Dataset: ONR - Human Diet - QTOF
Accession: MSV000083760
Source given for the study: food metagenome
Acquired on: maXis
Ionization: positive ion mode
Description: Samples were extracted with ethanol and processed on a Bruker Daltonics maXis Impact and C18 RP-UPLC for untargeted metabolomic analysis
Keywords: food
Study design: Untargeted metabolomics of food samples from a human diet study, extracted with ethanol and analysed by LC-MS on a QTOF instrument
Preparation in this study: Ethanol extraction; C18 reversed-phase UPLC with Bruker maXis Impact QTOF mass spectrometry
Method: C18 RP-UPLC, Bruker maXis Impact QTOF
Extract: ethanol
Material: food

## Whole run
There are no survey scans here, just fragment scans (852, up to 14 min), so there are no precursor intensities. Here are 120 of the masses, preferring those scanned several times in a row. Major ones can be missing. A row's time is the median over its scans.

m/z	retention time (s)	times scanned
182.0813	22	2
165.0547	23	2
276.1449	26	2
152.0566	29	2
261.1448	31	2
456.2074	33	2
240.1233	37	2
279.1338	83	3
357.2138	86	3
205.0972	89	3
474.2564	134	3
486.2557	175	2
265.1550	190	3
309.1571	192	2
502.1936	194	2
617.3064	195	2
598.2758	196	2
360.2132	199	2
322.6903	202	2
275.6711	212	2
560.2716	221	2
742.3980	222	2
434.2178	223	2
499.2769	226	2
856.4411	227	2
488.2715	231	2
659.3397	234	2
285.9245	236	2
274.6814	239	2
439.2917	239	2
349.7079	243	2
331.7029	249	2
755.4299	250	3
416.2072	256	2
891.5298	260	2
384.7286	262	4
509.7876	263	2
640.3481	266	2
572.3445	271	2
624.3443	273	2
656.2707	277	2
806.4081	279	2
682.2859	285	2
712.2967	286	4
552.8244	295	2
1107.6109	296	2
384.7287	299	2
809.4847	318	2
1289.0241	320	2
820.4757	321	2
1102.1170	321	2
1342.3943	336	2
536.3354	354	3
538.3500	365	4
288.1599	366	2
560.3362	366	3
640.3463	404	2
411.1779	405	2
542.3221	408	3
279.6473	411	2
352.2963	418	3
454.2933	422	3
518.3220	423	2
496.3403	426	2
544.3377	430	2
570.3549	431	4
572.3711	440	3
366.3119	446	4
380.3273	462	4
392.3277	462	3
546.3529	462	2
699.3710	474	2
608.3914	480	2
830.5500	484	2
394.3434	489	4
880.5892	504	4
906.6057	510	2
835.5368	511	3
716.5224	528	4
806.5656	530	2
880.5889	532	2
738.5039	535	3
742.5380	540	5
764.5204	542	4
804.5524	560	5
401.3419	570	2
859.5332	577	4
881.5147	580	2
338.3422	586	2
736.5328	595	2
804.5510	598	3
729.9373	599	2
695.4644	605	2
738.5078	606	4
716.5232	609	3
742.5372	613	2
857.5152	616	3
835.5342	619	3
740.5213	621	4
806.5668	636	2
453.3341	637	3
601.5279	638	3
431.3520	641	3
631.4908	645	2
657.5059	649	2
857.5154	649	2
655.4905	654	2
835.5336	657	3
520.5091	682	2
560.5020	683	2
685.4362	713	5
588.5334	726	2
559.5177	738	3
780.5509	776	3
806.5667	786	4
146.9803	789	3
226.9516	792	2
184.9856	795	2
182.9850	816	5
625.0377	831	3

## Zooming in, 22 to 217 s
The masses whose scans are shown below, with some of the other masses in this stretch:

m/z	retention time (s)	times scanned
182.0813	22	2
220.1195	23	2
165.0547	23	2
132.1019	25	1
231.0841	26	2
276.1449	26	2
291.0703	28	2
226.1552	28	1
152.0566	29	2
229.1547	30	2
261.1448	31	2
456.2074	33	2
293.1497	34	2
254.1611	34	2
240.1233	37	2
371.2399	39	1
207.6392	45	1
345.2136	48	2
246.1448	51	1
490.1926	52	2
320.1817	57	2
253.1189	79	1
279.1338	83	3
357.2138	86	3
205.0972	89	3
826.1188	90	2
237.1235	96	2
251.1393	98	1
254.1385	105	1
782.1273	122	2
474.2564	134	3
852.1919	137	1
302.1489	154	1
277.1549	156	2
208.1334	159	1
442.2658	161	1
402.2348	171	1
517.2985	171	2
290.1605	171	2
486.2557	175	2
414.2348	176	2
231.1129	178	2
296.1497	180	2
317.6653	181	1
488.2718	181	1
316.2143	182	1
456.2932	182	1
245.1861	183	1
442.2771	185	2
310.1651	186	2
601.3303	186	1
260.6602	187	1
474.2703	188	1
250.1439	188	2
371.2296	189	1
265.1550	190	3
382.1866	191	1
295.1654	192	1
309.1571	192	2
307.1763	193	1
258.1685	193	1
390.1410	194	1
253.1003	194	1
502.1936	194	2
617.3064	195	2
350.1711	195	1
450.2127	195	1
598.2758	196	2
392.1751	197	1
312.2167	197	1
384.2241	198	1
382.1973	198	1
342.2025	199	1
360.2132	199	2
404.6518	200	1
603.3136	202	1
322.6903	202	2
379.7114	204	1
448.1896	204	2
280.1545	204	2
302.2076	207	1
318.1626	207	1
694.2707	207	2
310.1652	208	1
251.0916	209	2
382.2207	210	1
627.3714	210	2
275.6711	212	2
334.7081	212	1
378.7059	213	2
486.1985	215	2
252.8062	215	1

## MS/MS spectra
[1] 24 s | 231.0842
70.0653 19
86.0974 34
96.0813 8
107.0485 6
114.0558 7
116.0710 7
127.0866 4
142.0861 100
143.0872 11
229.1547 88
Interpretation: Small ions: 96.0813 C6H10N+, 70.0653 C4H8N+. Commonly read as 70.0653 (proline immonium), though other structures fit.

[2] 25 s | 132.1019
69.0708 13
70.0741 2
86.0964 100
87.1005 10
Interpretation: Mass differences fit CH2O2 to 86.0964. Fragments: 86.0964 C5H12N+, 69.0708 C5H9+. Tentatively Leucine, CC(C)CC(N)C(=O)O or a related isomer (C6H13NO2, [M+H]+). Class: Carboxylic acids and derivatives.

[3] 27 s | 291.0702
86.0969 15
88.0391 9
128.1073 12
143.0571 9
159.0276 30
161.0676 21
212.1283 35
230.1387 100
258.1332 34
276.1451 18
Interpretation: Mass differences fit C5H8O4 to 159.0276. Fragments: 161.0676 C4H9N4O3+, 159.0276 C5H4N4NaO+, 143.0571 C4H7N4O2+, 88.0391 C3H6NO2+. The ion is C10H12N4NaO5+. Much of the strong signal is not assigned to this ion.

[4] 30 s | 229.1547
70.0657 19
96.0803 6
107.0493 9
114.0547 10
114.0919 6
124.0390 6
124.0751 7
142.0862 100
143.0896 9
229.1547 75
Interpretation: [M]+ of C11H21N2O3; best candidate, uncertain: Tmap, CC(C(=O)N1CCCC1C(=O)[O-])[N+](C)(C)C.
Structure candidates, most likely first: Tmap, CC(C(=O)N1CCCC1C(=O)[O-])[N+](C)(C)C as [M]+ 66% | C[N+](C)(C)CCC(=O)N1CCCC1C(=O)O as [M]+ (in silico) 3% | other 31%

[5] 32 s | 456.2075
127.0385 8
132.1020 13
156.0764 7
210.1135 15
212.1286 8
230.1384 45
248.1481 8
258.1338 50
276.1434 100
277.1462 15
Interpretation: Mass differences fit C6H12O6 to 276.1434, C12H20O10 to 132.1020. C18H34NO12+; most likely C18H33NO12 as [M+H]+. No structure assigned.
Structure candidates for C18H33NO12 [M+H]+, most likely first: CC(C)CC(NCC1(O)OCC(O)C(OC2OC(CO)C(O)C(O)C2O)C1O)C(=O)O 23% | CC(C)CC(NCC1(O)OC(CO)C(OC2OC(CO)C(O)C(O)C2O)C1O)C(=O)O 13% | other 64%

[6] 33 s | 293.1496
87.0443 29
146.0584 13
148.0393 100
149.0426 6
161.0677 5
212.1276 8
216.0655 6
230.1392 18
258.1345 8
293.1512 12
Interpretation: C15H21N2O4+; most likely C15H21N2O4 as [M]+. No structure assigned.
Structure candidates for C15H21N2O4 [M]+, most likely first: C[N+](C)(C)CCOC(=O)CC1(O)C(=O)Nc2ccccc21 (in silico) 22% | other 78%

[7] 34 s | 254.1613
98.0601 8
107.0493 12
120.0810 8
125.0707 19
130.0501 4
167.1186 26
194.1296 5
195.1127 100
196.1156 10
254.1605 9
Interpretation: Assigned product ions: 195.1127 C10H15N2O2+, 167.1186 C9H15N2O+, 125.0707 C6H9N2O+. Tentatively Verpacamide A, NC(N)=NCCCC1NC(=O)C2CCCN2C1=O or a related isomer (C11H19N5O2, [M+H]+). Class: Carboxylic acids and derivatives.

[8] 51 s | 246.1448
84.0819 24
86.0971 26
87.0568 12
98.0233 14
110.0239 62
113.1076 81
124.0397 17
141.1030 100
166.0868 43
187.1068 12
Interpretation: Tentatively Asn-Leu, CC(C)CC(NC(=O)C(N)CC(N)=O)C(=O)O or a related isomer (C10H19N3O4, [M+H]+). Class: Carboxylic acids and derivatives.

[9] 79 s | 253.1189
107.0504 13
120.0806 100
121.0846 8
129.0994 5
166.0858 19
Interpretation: Fragments: 166.0858 C9H12NO2+, 120.0806 C8H10N+. C12H17N2O4+; most likely C12H16N2O4 as [M+H]+. No structure assigned. Class: Carboxylic acids and derivatives.
Structure candidates for C12H16N2O4 [M+H]+, most likely first: Ser-phe, NC(CO)C(=O)NC(Cc1ccccc1)C(=O)O 23% | other 77%

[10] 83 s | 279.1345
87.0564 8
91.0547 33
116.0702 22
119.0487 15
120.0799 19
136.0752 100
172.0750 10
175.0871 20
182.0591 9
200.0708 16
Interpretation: Likely tyrosyl-proline, NC(Cc1ccc(O)cc1)C(=O)N1CCCC1C(=O)O or a close isomer (C14H18N2O4, [M+H]+). Class: Carboxylic acids and derivatives.

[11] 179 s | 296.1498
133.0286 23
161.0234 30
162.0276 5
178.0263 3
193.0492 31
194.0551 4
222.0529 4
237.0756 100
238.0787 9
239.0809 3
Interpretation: Mass differences fit C3H9N to 237.0756. [M]+ of C15H22NO5; best candidate, uncertain: COc1cc(C=CC(=O)OCC[N+](C)(C)C)cc(O)c1O. Class: Cinnamic acids and derivatives.
Structure candidates for C15H22NO5 [M]+, most likely first: COc1cc(C=CC(=O)OCC[N+](C)(C)C)cc(O)c1O 68% | other 32%

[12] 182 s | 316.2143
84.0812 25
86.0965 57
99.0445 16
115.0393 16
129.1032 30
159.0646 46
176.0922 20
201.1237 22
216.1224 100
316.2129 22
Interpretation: Small ions: 115.0393 C5H7O3+, 99.0445 C5H7O2+, 86.0965 C5H12N+, 84.0812 C5H10N+. Commonly read as 86.0965 (leucine or isoleucine immonium), 84.0812 (lysine or pipecolate immonium), though other structures fit.

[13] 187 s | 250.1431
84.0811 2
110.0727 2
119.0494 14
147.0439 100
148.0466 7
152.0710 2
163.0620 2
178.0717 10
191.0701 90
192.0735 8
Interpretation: Mass differences fit C3H9N to 191.0701. [M]+ of C14H20NO3; best candidate, uncertain: 4-Coumaroylcholine, C[N+](C)(C)CCOC(=O)C=Cc1ccc(O)cc1. Class: Cinnamic acids and derivatives.
Structure candidates for C14H20NO3 [M]+, most likely first: 4-Coumaroylcholine, C[N+](C)(C)CCOC(=O)C=Cc1ccc(O)cc1 61% | other 39%

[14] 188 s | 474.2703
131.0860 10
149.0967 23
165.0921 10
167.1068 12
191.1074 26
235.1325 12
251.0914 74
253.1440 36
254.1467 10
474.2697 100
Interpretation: Small ions: 149.0967 C10H13O+, 131.0860 C10H11+.

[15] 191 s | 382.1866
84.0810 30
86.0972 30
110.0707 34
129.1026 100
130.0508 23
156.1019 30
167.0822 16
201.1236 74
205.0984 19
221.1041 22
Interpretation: Small ions: 167.0822 C8H11N2O2+, 156.1019 C8H14NO2+, 129.1026 C6H13N2O+, 84.0810 C5H10N+. Commonly read as 84.0810 (lysine or pipecolate immonium), though other structures fit.

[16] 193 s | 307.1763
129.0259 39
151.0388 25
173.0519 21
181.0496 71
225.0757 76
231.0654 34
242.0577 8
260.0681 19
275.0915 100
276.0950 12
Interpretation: The ion is C15H23N4O3+. A better scan would help confirm this. Much of the strong signal is not assigned to this ion.

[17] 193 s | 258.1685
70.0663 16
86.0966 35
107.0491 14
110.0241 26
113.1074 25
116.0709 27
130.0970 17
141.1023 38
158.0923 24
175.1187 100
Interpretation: Small ions: 116.0709 C5H10NO2+, 113.1074 C6H13N2+, 86.0966 C5H12N+. Commonly read as 86.0966 (leucine or isoleucine immonium), though other structures fit.

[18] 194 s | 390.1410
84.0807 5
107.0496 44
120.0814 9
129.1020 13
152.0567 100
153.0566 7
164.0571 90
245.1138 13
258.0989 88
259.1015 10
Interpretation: Mass differences fit C5H8O4 to 258.0989. Assigned ions: 258.0989 C12H12N5O2+, 164.0571 C6H6N5O+, 152.0567 C5H6N5O+. [M+H]+ of C17H19N5O6; best candidate, uncertain: O=c1[nH]c(NCc2ccc(O)cc2)nc2c1ncn2C1OC(CO)C(O)C1O.
Structure candidates for C17H19N5O6 [M+H]+, most likely first: O=c1[nH]c(NCc2ccc(O)cc2)nc2c1ncn2C1OC(CO)C(O)C1O 66% | other 34%

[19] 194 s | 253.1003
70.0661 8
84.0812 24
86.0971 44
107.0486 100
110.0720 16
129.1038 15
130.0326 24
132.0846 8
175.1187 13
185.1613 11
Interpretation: Best ion formula, uncertain: C12H17N2O2S+. A better scan would help confirm this.

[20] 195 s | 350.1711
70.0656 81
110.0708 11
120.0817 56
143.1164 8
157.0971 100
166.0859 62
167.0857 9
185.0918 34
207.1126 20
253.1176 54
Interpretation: Tentatively Pro-Ser-Phe, O=C(O)C(Cc1ccccc1)NC(=O)C(CO)NC(=O)C1CCCN1 or a related isomer (C17H23N3O5, [M+H]+).

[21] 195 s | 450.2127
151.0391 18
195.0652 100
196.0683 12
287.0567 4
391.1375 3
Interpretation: C23H32NO8+; most likely C23H32NO8 as [M]+. No structure assigned. Class: Benzene and substituted derivatives.
Structure candidates for C23H32NO8 [M]+, most likely first: COc1cc(C(O)C(CO)Oc2ccc(C(=O)OCC[N+](C)(C)C)cc2OC)ccc1O (in silico) 20% | other 80%

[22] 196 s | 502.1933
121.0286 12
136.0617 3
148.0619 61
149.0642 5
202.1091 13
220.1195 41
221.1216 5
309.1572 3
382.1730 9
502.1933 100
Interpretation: Best ion formula, uncertain: C23H28N5O8+.

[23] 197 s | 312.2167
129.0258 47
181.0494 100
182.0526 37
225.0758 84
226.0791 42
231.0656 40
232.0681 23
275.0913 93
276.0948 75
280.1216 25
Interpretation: Unknown.

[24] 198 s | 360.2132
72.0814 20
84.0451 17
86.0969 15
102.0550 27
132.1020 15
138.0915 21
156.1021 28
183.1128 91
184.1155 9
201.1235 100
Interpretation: Tentatively Glu-Val-Leu, CC(C)CC(NC(=O)C(NC(=O)C(N)CCC(=O)O)C(C)C)C(=O)O or a related isomer (C16H29N3O6, [M+H]+).
Structure candidates for C16H29N3O6 [M+H]+, most likely first: Glu-Val-Leu, CC(C)CC(NC(=O)C(NC(=O)C(N)CCC(=O)O)C(C)C)C(=O)O 32% | Glu-Val-Ile, CCC(C)C(NC(=O)C(NC(=O)C(N)CCC(=O)O)C(C)C)C(=O)O 11% | other 57%

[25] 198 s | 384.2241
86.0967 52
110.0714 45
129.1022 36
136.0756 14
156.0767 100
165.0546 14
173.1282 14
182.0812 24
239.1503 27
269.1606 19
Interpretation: C17H30N5O5+; most likely C17H29N5O5 as [M+H]+. No structure assigned.
Structure candidates for C17H29N5O5 [M+H]+, most likely first: CC(C)CC(NC(=O)C(N)C(C)CO)C(=O)NC(Cc1cnc[nH]1)C(=O)O (in silico) 14% | CCC(C)C(NC(=O)C(N)C(C)CO)C(=O)NC(Cc1cnc[nH]1)C(=O)O (in silico) 4% | other 82%

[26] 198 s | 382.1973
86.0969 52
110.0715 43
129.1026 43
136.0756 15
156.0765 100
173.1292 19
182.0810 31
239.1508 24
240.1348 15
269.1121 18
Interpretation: Assigned ions: 156.0765 C6H10N3O2+, 86.0969 C5H12N+. Best ion formula, uncertain: C18H28N3O6+.
Structure candidates for C18H27N3O6 [M+H]+, most likely first: Leu-Ser-Tyr, CC(C)CC(N)C(=O)NC(CO)C(=O)NC(Cc1ccc(O)cc1)C(=O)O 7% | Ser-Ile-Tyr, CCC(C)C(NC(=O)C(N)CO)C(=O)NC(Cc1ccc(O)cc1)C(=O)O 5% | Ile-Ser-Tyr, CCC(C)C(N)C(=O)NC(CO)C(=O)NC(Cc1ccc(O)cc1)C(=O)O 4% | other 84%

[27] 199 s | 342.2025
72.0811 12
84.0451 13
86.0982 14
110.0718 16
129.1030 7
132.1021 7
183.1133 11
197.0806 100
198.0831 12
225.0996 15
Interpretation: C16H28N3O5+; most likely C16H27N3O5 as [M+H]+. No structure assigned. A better scan would help confirm this.
Structure candidates for C16H27N3O5 [M+H]+, most likely first: CC(C)CC(NC(=O)C(NC(=O)C1CCC(=O)N1)C(C)C)C(=O)O (in silico) 8% | CCC(C)C(NC(=O)C(NC(=O)C1CCC(=O)N1)C(C)C)C(=O)O (in silico) 4% | other 88%

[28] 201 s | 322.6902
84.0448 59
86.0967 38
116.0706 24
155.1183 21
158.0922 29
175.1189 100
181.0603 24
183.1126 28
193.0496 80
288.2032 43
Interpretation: Small ions: 116.0706 C5H10NO2+, 86.0967 C5H12N+, 84.0448 C4H6NO+. Commonly read as 86.0967 (leucine or isoleucine immonium), 84.0448 (glutamate or glutamine fragment), though other structures fit.

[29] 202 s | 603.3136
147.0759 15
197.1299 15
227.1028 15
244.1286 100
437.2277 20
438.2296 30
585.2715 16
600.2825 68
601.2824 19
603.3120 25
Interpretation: Assigned ions: 438.2296 C27H28N5O+, 244.1286 C10H18N3O4+. Tentatively CC(C)C(N)C(=O)N1CCCC1C(=O)NC(Cc1ccc(O)cc1)C(=O)N1CCCC1C(=O)NC(CCC(N)=O)C(=O)O or a related isomer (C29H42N6O8, [M+H]+). Class: Polypeptides.
Structure candidates for C29H42N6O8 [M+H]+, most likely first: CC(C)C(N)C(=O)N1CCCC1C(=O)NC(Cc1ccc(O)cc1)C(=O)N1CCCC1C(=O)NC(CCC(N)=O)C(=O)O 40% | CC(C)C(NC(=O)C1CCCN1)C(=O)NC(Cc1ccc(O)cc1)C(=O)NC(CCC(N)=O)C(=O)N1CCCC1C(=O)O (in silico) 4% | other 56%

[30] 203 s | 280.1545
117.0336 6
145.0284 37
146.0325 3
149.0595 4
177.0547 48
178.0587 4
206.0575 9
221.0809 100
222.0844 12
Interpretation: Mass differences fit C3H9N to 221.0809. Likely Feruloylcholine, COc1cc(C=CC(=O)OCC[N+](C)(C)C)ccc1O (C15H22NO4, [M]+). Class: Cinnamic acids and derivatives.
Structure candidates for C15H22NO4 [M]+, most likely first: Feruloylcholine, COc1cc(C=CC(=O)OCC[N+](C)(C)C)ccc1O 77% | COc1ccc(C=CC(=O)OCC[N+](C)(C)C)cc1O 5% | other 18%

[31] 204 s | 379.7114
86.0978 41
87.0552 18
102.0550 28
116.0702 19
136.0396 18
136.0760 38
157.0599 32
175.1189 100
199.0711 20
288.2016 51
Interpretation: Small ions: 136.0760 C8H10NO+, 116.0702 C5H10NO2+, 102.0550 C4H8NO2+, 87.0552 C3H7N2O+. Commonly read as 136.0760 (tyrosine immonium), though other structures fit.

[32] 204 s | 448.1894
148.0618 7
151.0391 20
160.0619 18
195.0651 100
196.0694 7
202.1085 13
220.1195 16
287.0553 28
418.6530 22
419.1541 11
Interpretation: Small ions: 160.0619 C7H6N5+, 148.0618 C6H6N5+.

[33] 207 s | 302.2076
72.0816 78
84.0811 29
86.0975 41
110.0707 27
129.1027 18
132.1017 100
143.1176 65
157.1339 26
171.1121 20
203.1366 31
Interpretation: Peaks explained: 143.1176 C7H15N2O+, 132.1017 C6H14NO2+, 110.0707 C5H8N3+, 86.0975 C5H12N+, 84.0811 C5H10N+, 72.0816 C4H10N+. C14H28N3O4+; most likely C14H27N3O4 as [M+H]+. No structure assigned.
Structure candidates for C14H27N3O4 [M+H]+, most likely first: Gly-Ile-Ile, CCC(C)C(NC(=O)C(NC(=O)CN)C(C)CC)C(=O)O 22% | Val-Ala-Ile, CCC(C)C(NC(=O)C(C)NC(=O)C(N)C(C)C)C(=O)O 9% | Ala-Val-Leu, CC(C)CC(NC(=O)C(NC(=O)C(C)N)C(C)C)C(=O)O 7% | Gly-Leu-Ile, CCC(C)C(NC(=O)C(CC(C)C)NC(=O)CN)C(=O)O 7% | Gly-Ile-Leu, CCC(C)C(NC(=O)CN)C(=O)NC(CC(C)C)C(=O)O 5% | other 50%

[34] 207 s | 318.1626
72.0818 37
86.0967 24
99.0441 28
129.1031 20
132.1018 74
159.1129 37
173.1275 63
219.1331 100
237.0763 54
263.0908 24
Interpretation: Small ions: 159.1129 C7H15N2O2+, 132.1018 C6H14NO2+, 99.0441 C5H7O2+, 86.0967 C5H12N+. Commonly read as 86.0967 (leucine or isoleucine immonium), though other structures fit.

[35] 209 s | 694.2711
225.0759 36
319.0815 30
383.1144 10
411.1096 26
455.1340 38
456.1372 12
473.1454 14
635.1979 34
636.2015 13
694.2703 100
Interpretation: Mass differences fit C3H9N to 635.1979.

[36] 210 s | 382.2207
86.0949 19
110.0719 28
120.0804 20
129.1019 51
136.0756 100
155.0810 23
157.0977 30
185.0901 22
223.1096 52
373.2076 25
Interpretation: Small ions: 157.0977 C7H13N2O2+, 136.0756 C8H10NO+, 129.1019 C6H13N2O+, 120.0804 C8H10N+. Commonly read as 136.0756 (tyrosine immonium), 120.0804 (phenylalanine immonium), though other structures fit.

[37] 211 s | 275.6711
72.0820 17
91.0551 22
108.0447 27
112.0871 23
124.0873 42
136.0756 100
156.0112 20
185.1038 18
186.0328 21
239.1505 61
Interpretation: No annotation.

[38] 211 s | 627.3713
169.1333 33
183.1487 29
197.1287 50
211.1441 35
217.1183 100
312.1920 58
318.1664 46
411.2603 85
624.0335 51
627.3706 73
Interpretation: Tentatively CCC(C)C(NC(=O)C1CCCN1C(=O)C(N)C(C)C)C(=O)NC(C(=O)N1CCCC1C(=O)NC(C(=O)O)C(C)O)C(C)O or a related isomer (C29H50N6O9, [M+H]+). Class: Polypeptides.
Structure candidates for C29H50N6O9 [M+H]+, most likely first: CCC(C)C(NC(=O)C1CCCN1C(=O)C(N)C(C)C)C(=O)NC(C(=O)N1CCCC1C(=O)NC(C(=O)O)C(C)O)C(C)O 35% | CC(C)CC(NC(=O)C1CCCN1C(=O)C(N)C(C)C)C(=O)NC(C(=O)N1CCCC1C(=O)NC(C(=O)O)C(C)O)C(C)O (in silico) 6% | other 59%

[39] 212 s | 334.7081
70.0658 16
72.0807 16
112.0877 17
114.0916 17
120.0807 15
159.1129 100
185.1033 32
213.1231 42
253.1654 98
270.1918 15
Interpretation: Small ions: 120.0807 C8H10N+, 114.0916 C6H12NO+, 72.0807 C4H10N+.

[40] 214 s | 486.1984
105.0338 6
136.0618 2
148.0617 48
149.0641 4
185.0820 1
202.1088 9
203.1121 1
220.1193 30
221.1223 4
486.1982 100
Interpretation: Best ion formula, uncertain: C23H28N5O7+.

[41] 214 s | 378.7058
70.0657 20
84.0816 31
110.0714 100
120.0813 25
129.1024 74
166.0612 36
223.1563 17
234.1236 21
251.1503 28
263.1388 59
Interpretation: Small ions: 129.1024 C6H13N2O+, 120.0813 C8H10N+, 110.0714 C5H8N3+, 70.0657 C4H8N+. Commonly read as 120.0813 (phenylalanine immonium), 110.0714 (histidine immonium), 70.0657 (proline immonium), though other structures fit.

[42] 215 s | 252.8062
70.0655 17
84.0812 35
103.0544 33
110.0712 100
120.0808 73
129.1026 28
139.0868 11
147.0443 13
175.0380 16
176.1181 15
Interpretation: Unknown.

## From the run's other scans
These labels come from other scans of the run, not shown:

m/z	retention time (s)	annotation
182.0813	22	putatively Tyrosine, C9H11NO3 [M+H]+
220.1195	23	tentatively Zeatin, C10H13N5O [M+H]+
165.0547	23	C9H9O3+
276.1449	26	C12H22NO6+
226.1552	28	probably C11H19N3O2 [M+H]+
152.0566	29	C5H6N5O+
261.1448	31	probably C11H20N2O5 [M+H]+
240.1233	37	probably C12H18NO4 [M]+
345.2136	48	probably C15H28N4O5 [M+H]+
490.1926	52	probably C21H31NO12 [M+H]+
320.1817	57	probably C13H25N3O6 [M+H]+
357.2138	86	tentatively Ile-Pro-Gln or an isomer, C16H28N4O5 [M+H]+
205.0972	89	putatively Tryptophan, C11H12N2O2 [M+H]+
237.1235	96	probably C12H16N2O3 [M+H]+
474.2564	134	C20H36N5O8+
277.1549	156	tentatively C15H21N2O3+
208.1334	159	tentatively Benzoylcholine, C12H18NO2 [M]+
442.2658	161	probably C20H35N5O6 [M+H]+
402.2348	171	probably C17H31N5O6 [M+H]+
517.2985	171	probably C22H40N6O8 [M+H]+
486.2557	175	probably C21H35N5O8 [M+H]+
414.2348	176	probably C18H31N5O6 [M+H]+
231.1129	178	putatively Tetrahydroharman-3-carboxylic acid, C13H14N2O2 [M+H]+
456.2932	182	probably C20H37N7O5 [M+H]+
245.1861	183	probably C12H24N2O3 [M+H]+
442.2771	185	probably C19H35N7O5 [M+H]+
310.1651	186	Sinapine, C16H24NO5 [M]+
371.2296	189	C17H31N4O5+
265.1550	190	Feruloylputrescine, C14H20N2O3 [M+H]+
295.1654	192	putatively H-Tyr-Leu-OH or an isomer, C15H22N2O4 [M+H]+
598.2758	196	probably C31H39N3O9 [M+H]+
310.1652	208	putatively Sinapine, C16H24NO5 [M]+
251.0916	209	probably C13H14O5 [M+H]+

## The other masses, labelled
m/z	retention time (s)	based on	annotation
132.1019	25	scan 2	tentatively Leucine or an isomer, C6H13NO2 [M+H]+
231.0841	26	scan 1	no label
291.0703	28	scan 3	probably C10H12N4NaO5+ (the spectrum may be mixed)
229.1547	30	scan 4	tentatively Tmap, C11H21N2O3 [M]+
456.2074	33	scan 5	probably C18H33NO12 [M+H]+
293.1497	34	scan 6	probably C15H21N2O4 [M]+
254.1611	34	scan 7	tentatively Verpacamide A or an isomer, C11H19N5O2 [M+H]+
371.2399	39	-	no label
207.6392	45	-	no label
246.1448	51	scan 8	tentatively Asn-Leu or an isomer, C10H19N3O4 [M+H]+
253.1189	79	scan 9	probably C12H16N2O4 [M+H]+
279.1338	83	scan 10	likely tyrosyl-proline or an isomer, C14H18N2O4 [M+H]+
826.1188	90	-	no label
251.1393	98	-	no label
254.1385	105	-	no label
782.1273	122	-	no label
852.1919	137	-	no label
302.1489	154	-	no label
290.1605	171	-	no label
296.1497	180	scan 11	tentatively COc1cc(C=CC(=O)OCC[N+](C)(C)C)cc(O)c1O, C15H22NO5 [M]+
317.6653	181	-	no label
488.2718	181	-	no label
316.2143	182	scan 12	no label
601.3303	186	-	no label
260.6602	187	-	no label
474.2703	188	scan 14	no label
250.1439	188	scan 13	tentatively 4-Coumaroylcholine, C14H20NO3 [M]+
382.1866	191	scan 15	no label
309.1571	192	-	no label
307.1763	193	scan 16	probably C15H23N4O3+ (the spectrum may be mixed)
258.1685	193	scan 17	no label
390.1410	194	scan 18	tentatively O=c1[nH]c(NCc2ccc(O)cc2)nc2c1ncn2C1OC(CO)C(O)C1O, C17H19N5O6 [M+H]+
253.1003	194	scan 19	tentatively C12H17N2O2S+
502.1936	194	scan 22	tentatively C23H28N5O8+
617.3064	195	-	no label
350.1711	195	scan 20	tentatively Pro-Ser-Phe or an isomer, C17H23N3O5 [M+H]+
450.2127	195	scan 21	probably C23H32NO8 [M]+
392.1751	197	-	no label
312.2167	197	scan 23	no label
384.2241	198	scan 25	probably C17H29N5O5 [M+H]+
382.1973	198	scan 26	tentatively C18H28N3O6+
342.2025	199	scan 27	probably C16H27N3O5 [M+H]+
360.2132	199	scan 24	tentatively Glu-Val-Leu or an isomer, C16H29N3O6 [M+H]+
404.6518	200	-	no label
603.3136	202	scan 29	tentatively CC(C)C(N)C(=O)N1CCCC1C(=O)NC(Cc1ccc(O)cc1)C(=O)N1CCCC1C(=O)NC(CCC(N)=O)C(=O)O or an isomer, C29H42N6O8 [M+H]+
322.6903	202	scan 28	no label
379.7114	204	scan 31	no label
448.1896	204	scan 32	no label
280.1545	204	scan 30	likely Feruloylcholine, C15H22NO4 [M]+
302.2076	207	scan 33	probably C14H27N3O4 [M+H]+
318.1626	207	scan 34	no label
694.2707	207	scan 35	no label
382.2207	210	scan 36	no label
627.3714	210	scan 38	tentatively CCC(C)C(NC(=O)C1CCCN1C(=O)C(N)C(C)C)C(=O)NC(C(=O)N1CCCC1C(=O)NC(C(=O)O)C(C)O)C(C)O or an isomer, C29H50N6O9 [M+H]+
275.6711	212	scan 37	no label
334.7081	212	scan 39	no label
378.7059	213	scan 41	no label
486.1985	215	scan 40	tentatively C23H28N5O7+
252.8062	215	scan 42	no label